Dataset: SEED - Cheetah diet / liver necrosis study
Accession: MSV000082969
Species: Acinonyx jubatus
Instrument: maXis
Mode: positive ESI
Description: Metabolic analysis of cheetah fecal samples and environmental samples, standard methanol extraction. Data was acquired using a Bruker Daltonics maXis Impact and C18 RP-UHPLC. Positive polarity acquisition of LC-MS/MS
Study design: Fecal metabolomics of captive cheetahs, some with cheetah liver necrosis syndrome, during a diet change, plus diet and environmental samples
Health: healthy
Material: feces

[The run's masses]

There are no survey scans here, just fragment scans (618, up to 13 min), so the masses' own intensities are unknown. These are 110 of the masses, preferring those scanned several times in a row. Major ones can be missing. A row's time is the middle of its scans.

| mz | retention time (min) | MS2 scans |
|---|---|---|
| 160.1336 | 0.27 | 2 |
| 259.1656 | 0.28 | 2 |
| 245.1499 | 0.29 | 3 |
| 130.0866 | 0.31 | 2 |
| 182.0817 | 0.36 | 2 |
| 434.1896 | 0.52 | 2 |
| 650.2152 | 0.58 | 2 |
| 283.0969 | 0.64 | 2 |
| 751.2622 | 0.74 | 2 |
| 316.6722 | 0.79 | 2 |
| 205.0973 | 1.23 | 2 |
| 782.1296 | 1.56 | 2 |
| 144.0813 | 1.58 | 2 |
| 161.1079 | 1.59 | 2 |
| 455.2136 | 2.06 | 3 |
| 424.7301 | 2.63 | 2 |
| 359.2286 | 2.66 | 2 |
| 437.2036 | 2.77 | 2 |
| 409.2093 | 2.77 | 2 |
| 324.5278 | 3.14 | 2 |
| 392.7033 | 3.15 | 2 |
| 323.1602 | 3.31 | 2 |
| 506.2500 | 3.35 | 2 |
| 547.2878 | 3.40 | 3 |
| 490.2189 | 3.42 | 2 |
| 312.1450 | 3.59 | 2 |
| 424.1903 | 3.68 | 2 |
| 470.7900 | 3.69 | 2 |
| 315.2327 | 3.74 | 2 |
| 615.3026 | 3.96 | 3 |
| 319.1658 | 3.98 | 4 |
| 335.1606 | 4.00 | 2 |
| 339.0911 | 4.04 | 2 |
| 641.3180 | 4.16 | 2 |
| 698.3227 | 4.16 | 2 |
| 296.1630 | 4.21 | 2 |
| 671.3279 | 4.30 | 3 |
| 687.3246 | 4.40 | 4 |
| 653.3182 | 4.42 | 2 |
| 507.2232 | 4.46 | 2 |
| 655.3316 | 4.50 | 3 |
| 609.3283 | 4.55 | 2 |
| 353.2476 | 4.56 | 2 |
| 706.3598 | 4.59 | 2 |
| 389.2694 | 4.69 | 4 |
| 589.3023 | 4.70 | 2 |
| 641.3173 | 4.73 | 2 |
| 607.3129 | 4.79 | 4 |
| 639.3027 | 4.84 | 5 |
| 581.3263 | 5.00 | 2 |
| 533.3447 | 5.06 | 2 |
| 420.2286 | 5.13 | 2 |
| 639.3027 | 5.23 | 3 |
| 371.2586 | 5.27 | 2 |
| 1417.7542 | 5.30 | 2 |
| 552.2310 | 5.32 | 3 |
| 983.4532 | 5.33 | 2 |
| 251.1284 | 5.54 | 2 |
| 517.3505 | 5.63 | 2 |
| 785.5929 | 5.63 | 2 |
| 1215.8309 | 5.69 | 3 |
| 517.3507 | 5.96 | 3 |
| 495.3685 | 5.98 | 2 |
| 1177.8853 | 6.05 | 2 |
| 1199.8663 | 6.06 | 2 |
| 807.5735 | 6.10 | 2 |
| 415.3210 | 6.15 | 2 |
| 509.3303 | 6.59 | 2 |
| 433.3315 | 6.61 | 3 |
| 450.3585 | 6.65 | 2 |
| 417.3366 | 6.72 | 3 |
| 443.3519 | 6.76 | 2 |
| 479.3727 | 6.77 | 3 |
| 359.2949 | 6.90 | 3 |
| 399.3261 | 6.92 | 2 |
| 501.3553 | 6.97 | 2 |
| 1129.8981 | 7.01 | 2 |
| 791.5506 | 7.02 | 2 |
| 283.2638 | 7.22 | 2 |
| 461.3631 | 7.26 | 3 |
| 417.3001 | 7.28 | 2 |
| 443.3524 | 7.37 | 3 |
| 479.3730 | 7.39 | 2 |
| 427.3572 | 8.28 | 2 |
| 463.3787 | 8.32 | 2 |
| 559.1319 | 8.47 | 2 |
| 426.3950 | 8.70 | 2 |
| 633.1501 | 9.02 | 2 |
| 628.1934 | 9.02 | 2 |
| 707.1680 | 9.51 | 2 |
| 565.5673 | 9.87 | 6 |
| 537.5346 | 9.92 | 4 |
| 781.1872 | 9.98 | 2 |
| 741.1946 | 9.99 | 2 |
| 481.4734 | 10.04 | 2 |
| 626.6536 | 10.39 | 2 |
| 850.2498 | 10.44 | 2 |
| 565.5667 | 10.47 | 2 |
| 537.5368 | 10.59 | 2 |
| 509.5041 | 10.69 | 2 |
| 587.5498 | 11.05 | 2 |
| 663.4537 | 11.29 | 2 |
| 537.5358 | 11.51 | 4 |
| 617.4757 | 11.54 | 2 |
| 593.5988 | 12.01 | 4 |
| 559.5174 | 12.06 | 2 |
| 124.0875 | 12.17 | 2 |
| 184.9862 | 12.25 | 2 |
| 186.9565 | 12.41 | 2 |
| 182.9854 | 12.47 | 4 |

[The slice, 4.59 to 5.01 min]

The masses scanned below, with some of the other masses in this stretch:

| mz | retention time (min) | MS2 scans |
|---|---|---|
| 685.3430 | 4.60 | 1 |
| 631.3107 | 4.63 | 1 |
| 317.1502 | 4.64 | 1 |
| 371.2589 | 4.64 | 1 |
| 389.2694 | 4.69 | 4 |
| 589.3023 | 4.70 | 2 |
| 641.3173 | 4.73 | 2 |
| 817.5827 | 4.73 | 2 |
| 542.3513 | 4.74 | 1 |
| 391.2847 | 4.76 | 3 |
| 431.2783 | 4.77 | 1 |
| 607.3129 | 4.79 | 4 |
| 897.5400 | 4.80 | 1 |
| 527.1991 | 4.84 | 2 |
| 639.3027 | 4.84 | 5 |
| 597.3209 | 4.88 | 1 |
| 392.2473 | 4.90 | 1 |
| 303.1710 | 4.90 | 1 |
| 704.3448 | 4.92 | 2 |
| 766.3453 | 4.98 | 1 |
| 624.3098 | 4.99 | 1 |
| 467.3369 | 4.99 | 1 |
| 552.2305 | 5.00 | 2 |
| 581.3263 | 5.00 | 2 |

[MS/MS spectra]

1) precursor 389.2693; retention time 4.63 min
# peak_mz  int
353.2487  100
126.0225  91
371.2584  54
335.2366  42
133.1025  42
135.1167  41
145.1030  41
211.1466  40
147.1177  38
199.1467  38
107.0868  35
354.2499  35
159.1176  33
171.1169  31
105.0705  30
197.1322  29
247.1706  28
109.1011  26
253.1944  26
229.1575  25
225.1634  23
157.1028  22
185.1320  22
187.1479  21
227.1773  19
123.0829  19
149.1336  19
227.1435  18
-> The ion is C24H37O4+. (p = 1.00). Class: Steroids and steroid derivatives.
Annotated peaks: m/z 105.0705 C8H9+; m/z 107.0868 C8H11+; m/z 109.1011 C8H13+; m/z 133.1025 C10H13+; m/z 135.1167 C10H15+; m/z 147.1177 C11H15+; m/z 149.1336 C11H17+; m/z 159.1176 C12H15+; m/z 171.1169 C13H15+; m/z 187.1479 C14H19+; m/z 197.1322 C15H17+; m/z 227.1435 C16H19O+; m/z 247.1706 C16H23O2+; m/z 335.2366 C24H31O+ loss of 3 H2O; m/z 353.2487 C24H33O2+ loss of 2 H2O; m/z 371.2584 C24H35O3+ loss of H2O
Chance of each structure for C24H36O4 [M+H]+: 0.07 3,12-Diketocholanic acid, CC(CCC(=O)O)C1CCC2C3CCC4CC(=O)CCC4(C)C3CC(=O)C12C; 0.05 3,6-Diketocholanic acid, CC(CCC(=O)O)C1CCC2C3CC(=O)C4CC(=O)CCC4(C)C3CCC12C; 0.04 3,7-Diketocholanic acid, CC(CCC(=O)O)C1CCC2C3C(=O)CC4CC(=O)CCC4(C)C3CCC12C; 0.84 not listed

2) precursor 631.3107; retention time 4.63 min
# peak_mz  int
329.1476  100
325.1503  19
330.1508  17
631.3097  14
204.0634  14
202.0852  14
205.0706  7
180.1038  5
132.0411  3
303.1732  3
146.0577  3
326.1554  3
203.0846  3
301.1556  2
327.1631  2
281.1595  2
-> Best ion formula, uncertain: C33H44N4NaO7+. (p = 0.51).
Annotated peaks: m/z 202.0852 C10H13NNaO2+; m/z 204.0634 C9H11NNaO3+; m/z 631.3097 C33H44N4NaO7+ precursor
Chance of each structure for C33H44N4O7 [M+Na]+: 0.25 CCC1=C(C)C(Cc2[nH]c(Cc3[nH]c(CC4NC(=O)C(C)=C4CCO)c(C)c3CCC(=O)O)c(CCC(=O)O)c2C)NC1=O; 0.75 not listed

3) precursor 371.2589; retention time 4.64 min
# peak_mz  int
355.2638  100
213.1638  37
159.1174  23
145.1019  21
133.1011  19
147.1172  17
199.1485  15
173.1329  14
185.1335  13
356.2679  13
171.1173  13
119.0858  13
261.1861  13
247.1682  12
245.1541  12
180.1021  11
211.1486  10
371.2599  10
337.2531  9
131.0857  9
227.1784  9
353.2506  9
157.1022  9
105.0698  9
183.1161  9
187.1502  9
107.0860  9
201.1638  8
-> The ion is C24H35O3+. (p = 1.00).
Annotated peaks: m/z 105.0698 C8H9+; m/z 107.0860 C8H11+; m/z 119.0858 C9H11+; m/z 131.0857 C10H11+; m/z 133.1011 C10H13+; m/z 145.1019 C11H13+; m/z 147.1172 C11H15+; m/z 157.1022 C12H13+; m/z 159.1174 C12H15+; m/z 171.1173 C13H15+; m/z 173.1329 C13H17+; m/z 185.1335 C14H17+; m/z 199.1485 C15H19+; m/z 201.1638 C15H21+; m/z 211.1486 C16H19+; m/z 213.1638 C16H21+; m/z 245.1541 C16H21O2+; m/z 261.1861 C17H25O2+; m/z 371.2599 C24H35O3+ precursor

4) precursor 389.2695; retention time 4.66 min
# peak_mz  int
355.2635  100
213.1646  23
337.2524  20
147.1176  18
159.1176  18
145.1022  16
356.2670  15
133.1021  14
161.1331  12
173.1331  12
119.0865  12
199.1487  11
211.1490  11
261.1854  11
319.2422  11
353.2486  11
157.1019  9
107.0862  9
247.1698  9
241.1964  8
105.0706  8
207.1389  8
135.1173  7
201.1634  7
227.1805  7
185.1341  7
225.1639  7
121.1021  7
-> The ion is C24H37O4+. (p = 1.00).
Annotated peaks: m/z 105.0706 C8H9+; m/z 107.0862 C8H11+; m/z 119.0865 C9H11+; m/z 121.1021 C9H13+; m/z 133.1021 C10H13+; m/z 135.1173 C10H15+; m/z 145.1022 C11H13+; m/z 147.1176 C11H15+; m/z 157.1019 C12H13+; m/z 159.1176 C12H15+; m/z 161.1331 C12H17+; m/z 173.1331 C13H17+; m/z 185.1341 C14H17+; m/z 199.1487 C15H19+; m/z 207.1389 C13H19O2+; m/z 211.1490 C16H19+; m/z 213.1646 C16H21+; m/z 225.1639 C17H21+; m/z 227.1805 C17H23+; m/z 241.1964 C18H25+; m/z 247.1698 C16H23O2+; m/z 261.1854 C17H25O2+; m/z 353.2486 C24H33O2+ loss of 2 H2O

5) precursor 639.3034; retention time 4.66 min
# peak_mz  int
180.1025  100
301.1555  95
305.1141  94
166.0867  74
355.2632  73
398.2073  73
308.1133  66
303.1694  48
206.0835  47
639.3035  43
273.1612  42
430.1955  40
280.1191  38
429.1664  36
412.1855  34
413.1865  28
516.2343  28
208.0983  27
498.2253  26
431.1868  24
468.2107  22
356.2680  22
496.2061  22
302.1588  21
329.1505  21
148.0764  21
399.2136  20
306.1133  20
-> Tentative formulas, best first: C33H43N4O9+ 0.45. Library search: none.

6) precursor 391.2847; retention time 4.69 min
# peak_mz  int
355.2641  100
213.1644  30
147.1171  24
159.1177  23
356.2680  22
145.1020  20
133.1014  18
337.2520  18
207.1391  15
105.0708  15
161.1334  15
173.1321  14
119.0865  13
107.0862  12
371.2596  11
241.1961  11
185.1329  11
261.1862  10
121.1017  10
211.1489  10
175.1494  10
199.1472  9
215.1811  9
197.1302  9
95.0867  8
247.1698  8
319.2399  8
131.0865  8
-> Likely formula C24H38O4 ([M+H]+, ion C24H39O4+). (p = 0.79).
Annotated peaks: m/z 95.0867 C7H11+; m/z 105.0708 C8H9+; m/z 107.0862 C8H11+; m/z 119.0865 C9H11+; m/z 121.1017 C9H13+; m/z 131.0865 C10H11+; m/z 133.1014 C10H13+; m/z 145.1020 C11H13+; m/z 147.1171 C11H15+; m/z 159.1177 C12H15+; m/z 161.1334 C12H17+; m/z 173.1321 C13H17+; m/z 175.1494 C13H19+; m/z 185.1329 C14H17+; m/z 207.1391 C13H19O2+; m/z 211.1489 C16H19+; m/z 213.1644 C16H21+; m/z 215.1811 C16H23+; m/z 241.1961 C18H25+; m/z 247.1698 C16H23O2+; m/z 261.1862 C17H25O2+; m/z 355.2641 C24H35O2+ loss of 2 H2O
Chance of each structure: 0.16 CC(CCC(=O)O)C1CCC2C3CC(=O)C4CC(O)CCC4(C)C3CCC12C as [M+H]+; 0.06 3beta,7beta-Dihydroxychol-5-en-24-oic Acid, CC(CCC(=O)O)C1CCC2C3C(O)C=C4CC(O)CCC4(C)C3CCC12C as [M+H]+; 0.04 Muricholic acid, CC(CCC(=O)O)C1CCC2C3C(O)C(O)C4CC(O)CCC4(C)C3CCC12C as [M+H-H2O]+; 0.04 12alpha-hydroxy-3-oxo-5beta-cholan-24-oate, CC(CCC(=O)O)C1CCC2C3CCC4CC(=O)CCC4(C)C3CC(O)C12C as [M+H]+; 0.70 not listed

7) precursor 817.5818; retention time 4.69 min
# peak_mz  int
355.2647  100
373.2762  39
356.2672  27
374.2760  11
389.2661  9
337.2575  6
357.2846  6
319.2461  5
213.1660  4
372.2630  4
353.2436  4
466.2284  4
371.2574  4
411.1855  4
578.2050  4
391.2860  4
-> The ion is C48H81O10+. This scan alone may not settle the call. (p = 0.98).
Annotated peaks: m/z 355.2647 C24H35O2+; m/z 373.2762 C24H37O3+

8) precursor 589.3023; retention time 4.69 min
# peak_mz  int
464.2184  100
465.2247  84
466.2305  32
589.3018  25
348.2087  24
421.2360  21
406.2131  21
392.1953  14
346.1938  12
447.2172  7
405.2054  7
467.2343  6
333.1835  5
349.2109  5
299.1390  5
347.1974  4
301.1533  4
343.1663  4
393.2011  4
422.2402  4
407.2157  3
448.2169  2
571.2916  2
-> Likely formula C33H40N4O6 ([M+H]+, ion C33H41N4O6+). (p = 0.87).
Annotated peaks: m/z 299.1390 C17H19N2O3+; m/z 333.1835 C18H25N2O4+; m/z 343.1663 C19H23N2O4+; m/z 348.2087 C22H26N3O+; m/z 392.1953 C20H28N2O6+•; m/z 406.2131 C24H28N3O3+; m/z 421.2360 C22H33N2O6+; m/z 447.2172 C28H31O5+; m/z 464.2184 C26H30N3O5+; m/z 589.3018 C33H41N4O6+ precursor
Chance of each structure for C33H40N4O6 [M+H]+: 0.13 CC=C1C(=CC2=NC(=Cc3[nH]c(CC4NC(=O)C(CC)=C4C)c(C)c3CCC(=O)O)C(CCC(=O)O)=C2C)NC(=O)C1C (in silico); 0.87 not listed

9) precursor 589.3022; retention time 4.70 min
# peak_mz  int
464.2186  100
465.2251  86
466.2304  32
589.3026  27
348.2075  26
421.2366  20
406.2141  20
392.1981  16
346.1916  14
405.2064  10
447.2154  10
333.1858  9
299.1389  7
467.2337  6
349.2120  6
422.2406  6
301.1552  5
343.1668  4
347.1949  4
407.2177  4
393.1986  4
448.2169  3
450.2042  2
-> Likely formula C33H40N4O6 ([M+H]+, ion C33H41N4O6+). (p = 0.87).
Annotated peaks: m/z 299.1389 C17H19N2O3+; m/z 301.1552 C17H21N2O3+; m/z 333.1858 C23H25O2+; m/z 346.1916 C22H24N3O+; m/z 348.2075 C22H26N3O+; m/z 392.1981 C23H26N3O3+; m/z 405.2064 C26H29O4+; m/z 406.2141 C24H28N3O3+; m/z 464.2186 C26H30N3O5+; m/z 589.3026 C33H41N4O6+ precursor
Chance of each structure for C33H40N4O6 [M+H]+: 0.13 CC=C1C(=CC2=NC(=Cc3[nH]c(CC4NC(=O)C(CC)=C4C)c(C)c3CCC(=O)O)C(CCC(=O)O)=C2C)NC(=O)C1C (in silico); 0.87 not listed

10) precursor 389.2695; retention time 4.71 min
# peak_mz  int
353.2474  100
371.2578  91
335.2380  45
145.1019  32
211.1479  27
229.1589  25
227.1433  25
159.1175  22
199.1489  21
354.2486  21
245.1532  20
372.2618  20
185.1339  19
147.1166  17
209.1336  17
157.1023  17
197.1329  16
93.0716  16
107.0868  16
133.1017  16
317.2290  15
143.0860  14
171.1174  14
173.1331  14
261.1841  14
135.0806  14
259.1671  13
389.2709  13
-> The ion is C24H37O4+. (p = 1.00). Class: Steroids and steroid derivatives.
Annotated peaks: m/z 107.0868 C8H11+; m/z 133.1017 C10H13+; m/z 135.0806 C9H11O+; m/z 143.0860 C11H11+; m/z 145.1019 C11H13+; m/z 147.1166 C11H15+; m/z 157.1023 C12H13+; m/z 159.1175 C12H15+; m/z 171.1174 C13H15+; m/z 173.1331 C13H17+; m/z 185.1339 C14H17+; m/z 197.1329 C15H17+; m/z 199.1489 C15H19+; m/z 209.1336 C16H17+; m/z 211.1479 C16H19+; m/z 227.1433 C16H19O+; m/z 229.1589 C16H21O+; m/z 317.2290 C24H29+; m/z 335.2380 C24H31O+ loss of 3 H2O; m/z 353.2474 C24H33O2+ loss of 2 H2O; m/z 371.2578 C24H35O3+ loss of H2O; m/z 389.2709 C24H37O4+ precursor

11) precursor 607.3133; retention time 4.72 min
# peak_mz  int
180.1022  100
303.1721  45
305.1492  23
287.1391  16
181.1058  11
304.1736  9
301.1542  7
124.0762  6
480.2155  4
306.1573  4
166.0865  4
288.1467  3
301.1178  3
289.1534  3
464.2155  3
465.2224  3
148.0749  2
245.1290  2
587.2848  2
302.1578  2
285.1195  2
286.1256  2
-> Best ion formula, uncertain: C33H43N4O7+. (p = 0.82). Class: Tetrapyrroles and derivatives.
Annotated peaks: m/z 124.0762 C7H10NO+; m/z 166.0865 C9H12NO2+; m/z 180.1022 C10H14NO2+; m/z 287.1391 C16H19N2O3+; m/z 303.1721 C17H23N2O3+; m/z 305.1492 C16H21N2O4+; m/z 480.2155 C26H30N3O6+

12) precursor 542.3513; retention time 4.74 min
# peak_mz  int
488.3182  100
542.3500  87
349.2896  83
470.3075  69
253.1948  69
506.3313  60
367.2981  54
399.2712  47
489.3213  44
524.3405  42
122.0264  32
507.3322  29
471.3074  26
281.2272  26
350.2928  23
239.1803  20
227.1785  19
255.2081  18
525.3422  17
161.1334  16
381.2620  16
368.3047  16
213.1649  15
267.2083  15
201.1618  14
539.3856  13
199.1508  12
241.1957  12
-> Likely formula C29H51NO6S ([M+H]+, ion C29H52NO6S+). (p = 0.95).
Annotated peaks: m/z 161.1334 C12H17+; m/z 213.1649 C16H21+; m/z 239.1803 C18H23+; m/z 241.1957 C18H25+; m/z 253.1948 C19H25+; m/z 281.2272 C21H29+; m/z 349.2896 C26H37+; m/z 381.2620 C26H37S+; m/z 399.2712 C26H39OS+; m/z 470.3075 C26H46O5S+•; m/z 506.3313 C29H48NO4S+ loss of 2 H2O; m/z 524.3405 C29H50NO5S+ loss of H2O; m/z 542.3500 C29H52NO6S+ precursor

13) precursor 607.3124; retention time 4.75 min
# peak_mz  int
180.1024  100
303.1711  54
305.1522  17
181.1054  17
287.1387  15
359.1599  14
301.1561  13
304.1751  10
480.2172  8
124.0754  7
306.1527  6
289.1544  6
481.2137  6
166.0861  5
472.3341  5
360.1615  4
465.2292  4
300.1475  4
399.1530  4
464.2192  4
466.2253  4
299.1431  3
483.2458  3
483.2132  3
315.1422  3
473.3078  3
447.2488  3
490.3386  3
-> Best ion formula, uncertain: C33H43N4O7+. (p = 0.82). Class: Tetrapyrroles and derivatives.
Annotated peaks: m/z 124.0754 C7H10NO+; m/z 166.0861 C9H12NO2+; m/z 180.1024 C10H14NO2+; m/z 287.1387 C16H19N2O3+; m/z 289.1544 C16H21N2O3+; m/z 301.1561 C17H21N2O3+; m/z 303.1711 C17H23N2O3+; m/z 305.1522 C19H19N3O+•; m/z 359.1599 C19H23N2O5+; m/z 465.2292 C28H33O6+; m/z 472.3341 C31H42N3O+; m/z 480.2172 C31H30NO4+; m/z 481.2137 C30H29N2O4+

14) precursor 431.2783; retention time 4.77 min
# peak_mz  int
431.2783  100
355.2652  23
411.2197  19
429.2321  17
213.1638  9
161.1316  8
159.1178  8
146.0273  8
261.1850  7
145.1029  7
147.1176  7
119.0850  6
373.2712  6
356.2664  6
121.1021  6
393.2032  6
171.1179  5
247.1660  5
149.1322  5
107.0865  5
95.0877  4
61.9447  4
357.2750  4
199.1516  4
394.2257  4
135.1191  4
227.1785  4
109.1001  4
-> Best ion formula, uncertain: C24H40NaO5+.

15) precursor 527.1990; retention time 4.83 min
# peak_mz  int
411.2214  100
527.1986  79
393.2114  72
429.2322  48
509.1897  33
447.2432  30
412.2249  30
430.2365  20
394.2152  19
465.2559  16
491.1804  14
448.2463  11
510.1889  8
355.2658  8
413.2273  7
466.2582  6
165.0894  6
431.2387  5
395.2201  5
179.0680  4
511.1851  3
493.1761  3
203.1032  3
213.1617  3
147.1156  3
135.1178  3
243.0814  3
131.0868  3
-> Losses from the precursor: H2O to 509.1897, 2 H2O to 491.1804, SO3 to 447.2432. Tentative formulas, best first: C23H35N4O6S2+ 0.10. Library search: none.

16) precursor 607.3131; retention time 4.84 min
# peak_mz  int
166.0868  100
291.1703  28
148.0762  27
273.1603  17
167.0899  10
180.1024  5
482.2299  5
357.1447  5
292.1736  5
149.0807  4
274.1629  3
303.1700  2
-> Likely formula C33H42N4O7 ([M+H]+, ion C33H43N4O7+). (p = 0.73).
Annotated peaks: m/z 148.0762 C9H10NO+; m/z 166.0868 C9H12NO2+; m/z 180.1024 C10H14NO2+; m/z 273.1603 C16H21N2O2+; m/z 291.1703 C16H23N2O3+; m/z 357.1447 C19H21N2O5+; m/z 482.2299 C26H32N3O6+

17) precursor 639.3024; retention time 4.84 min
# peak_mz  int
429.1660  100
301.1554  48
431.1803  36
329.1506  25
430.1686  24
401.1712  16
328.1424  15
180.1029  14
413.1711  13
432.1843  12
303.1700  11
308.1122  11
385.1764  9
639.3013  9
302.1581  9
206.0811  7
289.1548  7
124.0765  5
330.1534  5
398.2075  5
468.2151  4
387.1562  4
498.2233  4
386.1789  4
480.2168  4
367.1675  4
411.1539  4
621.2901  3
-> Best ion formula, uncertain: C33H43N4O9+. (p = 0.65).
Annotated peaks: m/z 124.0765 C7H10NO+; m/z 180.1029 C10H14NO2+; m/z 206.0811 C11H12NO3+; m/z 289.1548 C16H21N2O3+; m/z 301.1554 C17H21N2O3+; m/z 303.1700 C17H23N2O3+; m/z 328.1424 C18H20N2O4+•; m/z 329.1506 C18H21N2O4+; m/z 385.1764 C21H25N2O5+; m/z 387.1562 C20H23N2O6+; m/z 398.2075 C22H28N3O4+; m/z 401.1712 C21H25N2O6+; m/z 413.1711 C22H25N2O6+; m/z 429.1660 C22H25N2O7+; m/z 431.1803 C17H27N4O9+; m/z 468.2151 C25H30N3O6+; m/z 639.3013 C33H43N4O9+ precursor

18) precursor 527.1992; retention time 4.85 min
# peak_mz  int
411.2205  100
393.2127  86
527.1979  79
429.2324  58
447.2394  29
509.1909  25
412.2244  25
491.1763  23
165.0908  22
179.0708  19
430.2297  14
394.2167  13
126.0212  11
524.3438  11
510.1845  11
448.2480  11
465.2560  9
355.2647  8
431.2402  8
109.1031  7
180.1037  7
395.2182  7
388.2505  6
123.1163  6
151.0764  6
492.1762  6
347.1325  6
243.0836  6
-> Losses from the precursor: H2O to 509.1909. By mass alone: 151.0764 C9H11O2+. No confident formula. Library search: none.

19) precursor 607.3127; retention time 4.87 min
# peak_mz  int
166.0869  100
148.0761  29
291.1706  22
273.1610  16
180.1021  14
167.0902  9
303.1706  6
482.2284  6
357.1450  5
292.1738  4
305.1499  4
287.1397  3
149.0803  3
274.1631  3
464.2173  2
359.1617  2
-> Likely formula C33H42N4O7 ([M+H]+, ion C33H43N4O7+). (p = 0.73).
Annotated peaks: m/z 148.0761 C9H10NO+; m/z 166.0869 C9H12NO2+; m/z 180.1021 C10H14NO2+; m/z 273.1610 C16H21N2O2+; m/z 291.1706 C16H23N2O3+; m/z 303.1706 C17H23N2O3+; m/z 357.1450 C19H21N2O5+; m/z 482.2284 C26H32N3O6+

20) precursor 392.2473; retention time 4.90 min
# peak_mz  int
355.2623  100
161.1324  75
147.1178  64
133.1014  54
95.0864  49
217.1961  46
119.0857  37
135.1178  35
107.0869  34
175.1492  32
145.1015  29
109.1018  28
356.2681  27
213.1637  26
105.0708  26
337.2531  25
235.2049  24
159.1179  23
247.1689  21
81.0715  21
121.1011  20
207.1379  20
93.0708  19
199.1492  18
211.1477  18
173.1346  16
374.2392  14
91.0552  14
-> By mass alone: 161.1324 C12H17+, 159.1179 C12H15+, 147.1178 C11H15+, 145.1015 C11H13+, 135.1178 C10H15+, 133.1014 C10H13+, 121.1011 C9H13+, 119.0857 C9H11+, 109.1018 C8H13+, 105.0708 C8H9+, 95.0864 C7H11+, 93.0708 C7H9+, 91.0552 C7H7+. Tentative formulas, best first: C22H35ClN3O+ 0.12. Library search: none.

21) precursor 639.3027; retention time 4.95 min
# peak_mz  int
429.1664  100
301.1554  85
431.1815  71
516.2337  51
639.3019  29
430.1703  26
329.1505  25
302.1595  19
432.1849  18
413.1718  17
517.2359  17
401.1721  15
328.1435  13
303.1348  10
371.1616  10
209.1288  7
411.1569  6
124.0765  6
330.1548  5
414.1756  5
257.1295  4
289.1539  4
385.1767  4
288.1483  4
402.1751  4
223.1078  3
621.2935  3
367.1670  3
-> By mass alone: 124.0765 C7H10NO+. Tentative formulas, best first: C33H43N4O9+ 0.18. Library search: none.

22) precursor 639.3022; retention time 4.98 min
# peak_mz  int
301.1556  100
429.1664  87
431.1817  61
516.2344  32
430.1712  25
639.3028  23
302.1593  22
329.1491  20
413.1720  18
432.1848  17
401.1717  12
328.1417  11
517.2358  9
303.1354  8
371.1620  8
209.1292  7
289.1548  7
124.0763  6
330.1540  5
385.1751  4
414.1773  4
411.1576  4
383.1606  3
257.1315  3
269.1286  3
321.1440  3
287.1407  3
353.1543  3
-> By mass alone: 124.0763 C7H10NO+. Tentative formulas, best first: C33H43N4O9+ 0.14. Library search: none.

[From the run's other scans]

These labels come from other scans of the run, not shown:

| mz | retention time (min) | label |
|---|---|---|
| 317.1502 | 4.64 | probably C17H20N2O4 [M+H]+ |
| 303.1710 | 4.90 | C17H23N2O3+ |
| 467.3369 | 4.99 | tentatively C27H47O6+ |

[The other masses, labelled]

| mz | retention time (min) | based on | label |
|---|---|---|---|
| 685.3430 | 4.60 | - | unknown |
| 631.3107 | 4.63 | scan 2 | tentatively C33H44N4NaO7+ |
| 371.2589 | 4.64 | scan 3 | C24H35O3+ |
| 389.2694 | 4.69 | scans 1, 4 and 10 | C24H37O4+ |
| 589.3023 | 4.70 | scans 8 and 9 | probably C33H40N4O6 [M+H]+ |
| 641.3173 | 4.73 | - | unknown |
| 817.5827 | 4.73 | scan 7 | probably C48H81O10+ |
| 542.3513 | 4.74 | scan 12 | probably C29H51NO6S [M+H]+ |
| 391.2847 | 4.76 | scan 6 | probably C24H38O4 [M+H]+ |
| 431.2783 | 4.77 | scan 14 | tentatively C24H40NaO5+ |
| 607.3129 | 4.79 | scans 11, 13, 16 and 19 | probably C33H42N4O7 [M+H]+ |
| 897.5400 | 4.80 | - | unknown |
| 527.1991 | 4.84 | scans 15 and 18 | unknown |
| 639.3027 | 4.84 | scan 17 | tentatively C33H43N4O9+ |
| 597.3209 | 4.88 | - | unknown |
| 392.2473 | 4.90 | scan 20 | unknown |
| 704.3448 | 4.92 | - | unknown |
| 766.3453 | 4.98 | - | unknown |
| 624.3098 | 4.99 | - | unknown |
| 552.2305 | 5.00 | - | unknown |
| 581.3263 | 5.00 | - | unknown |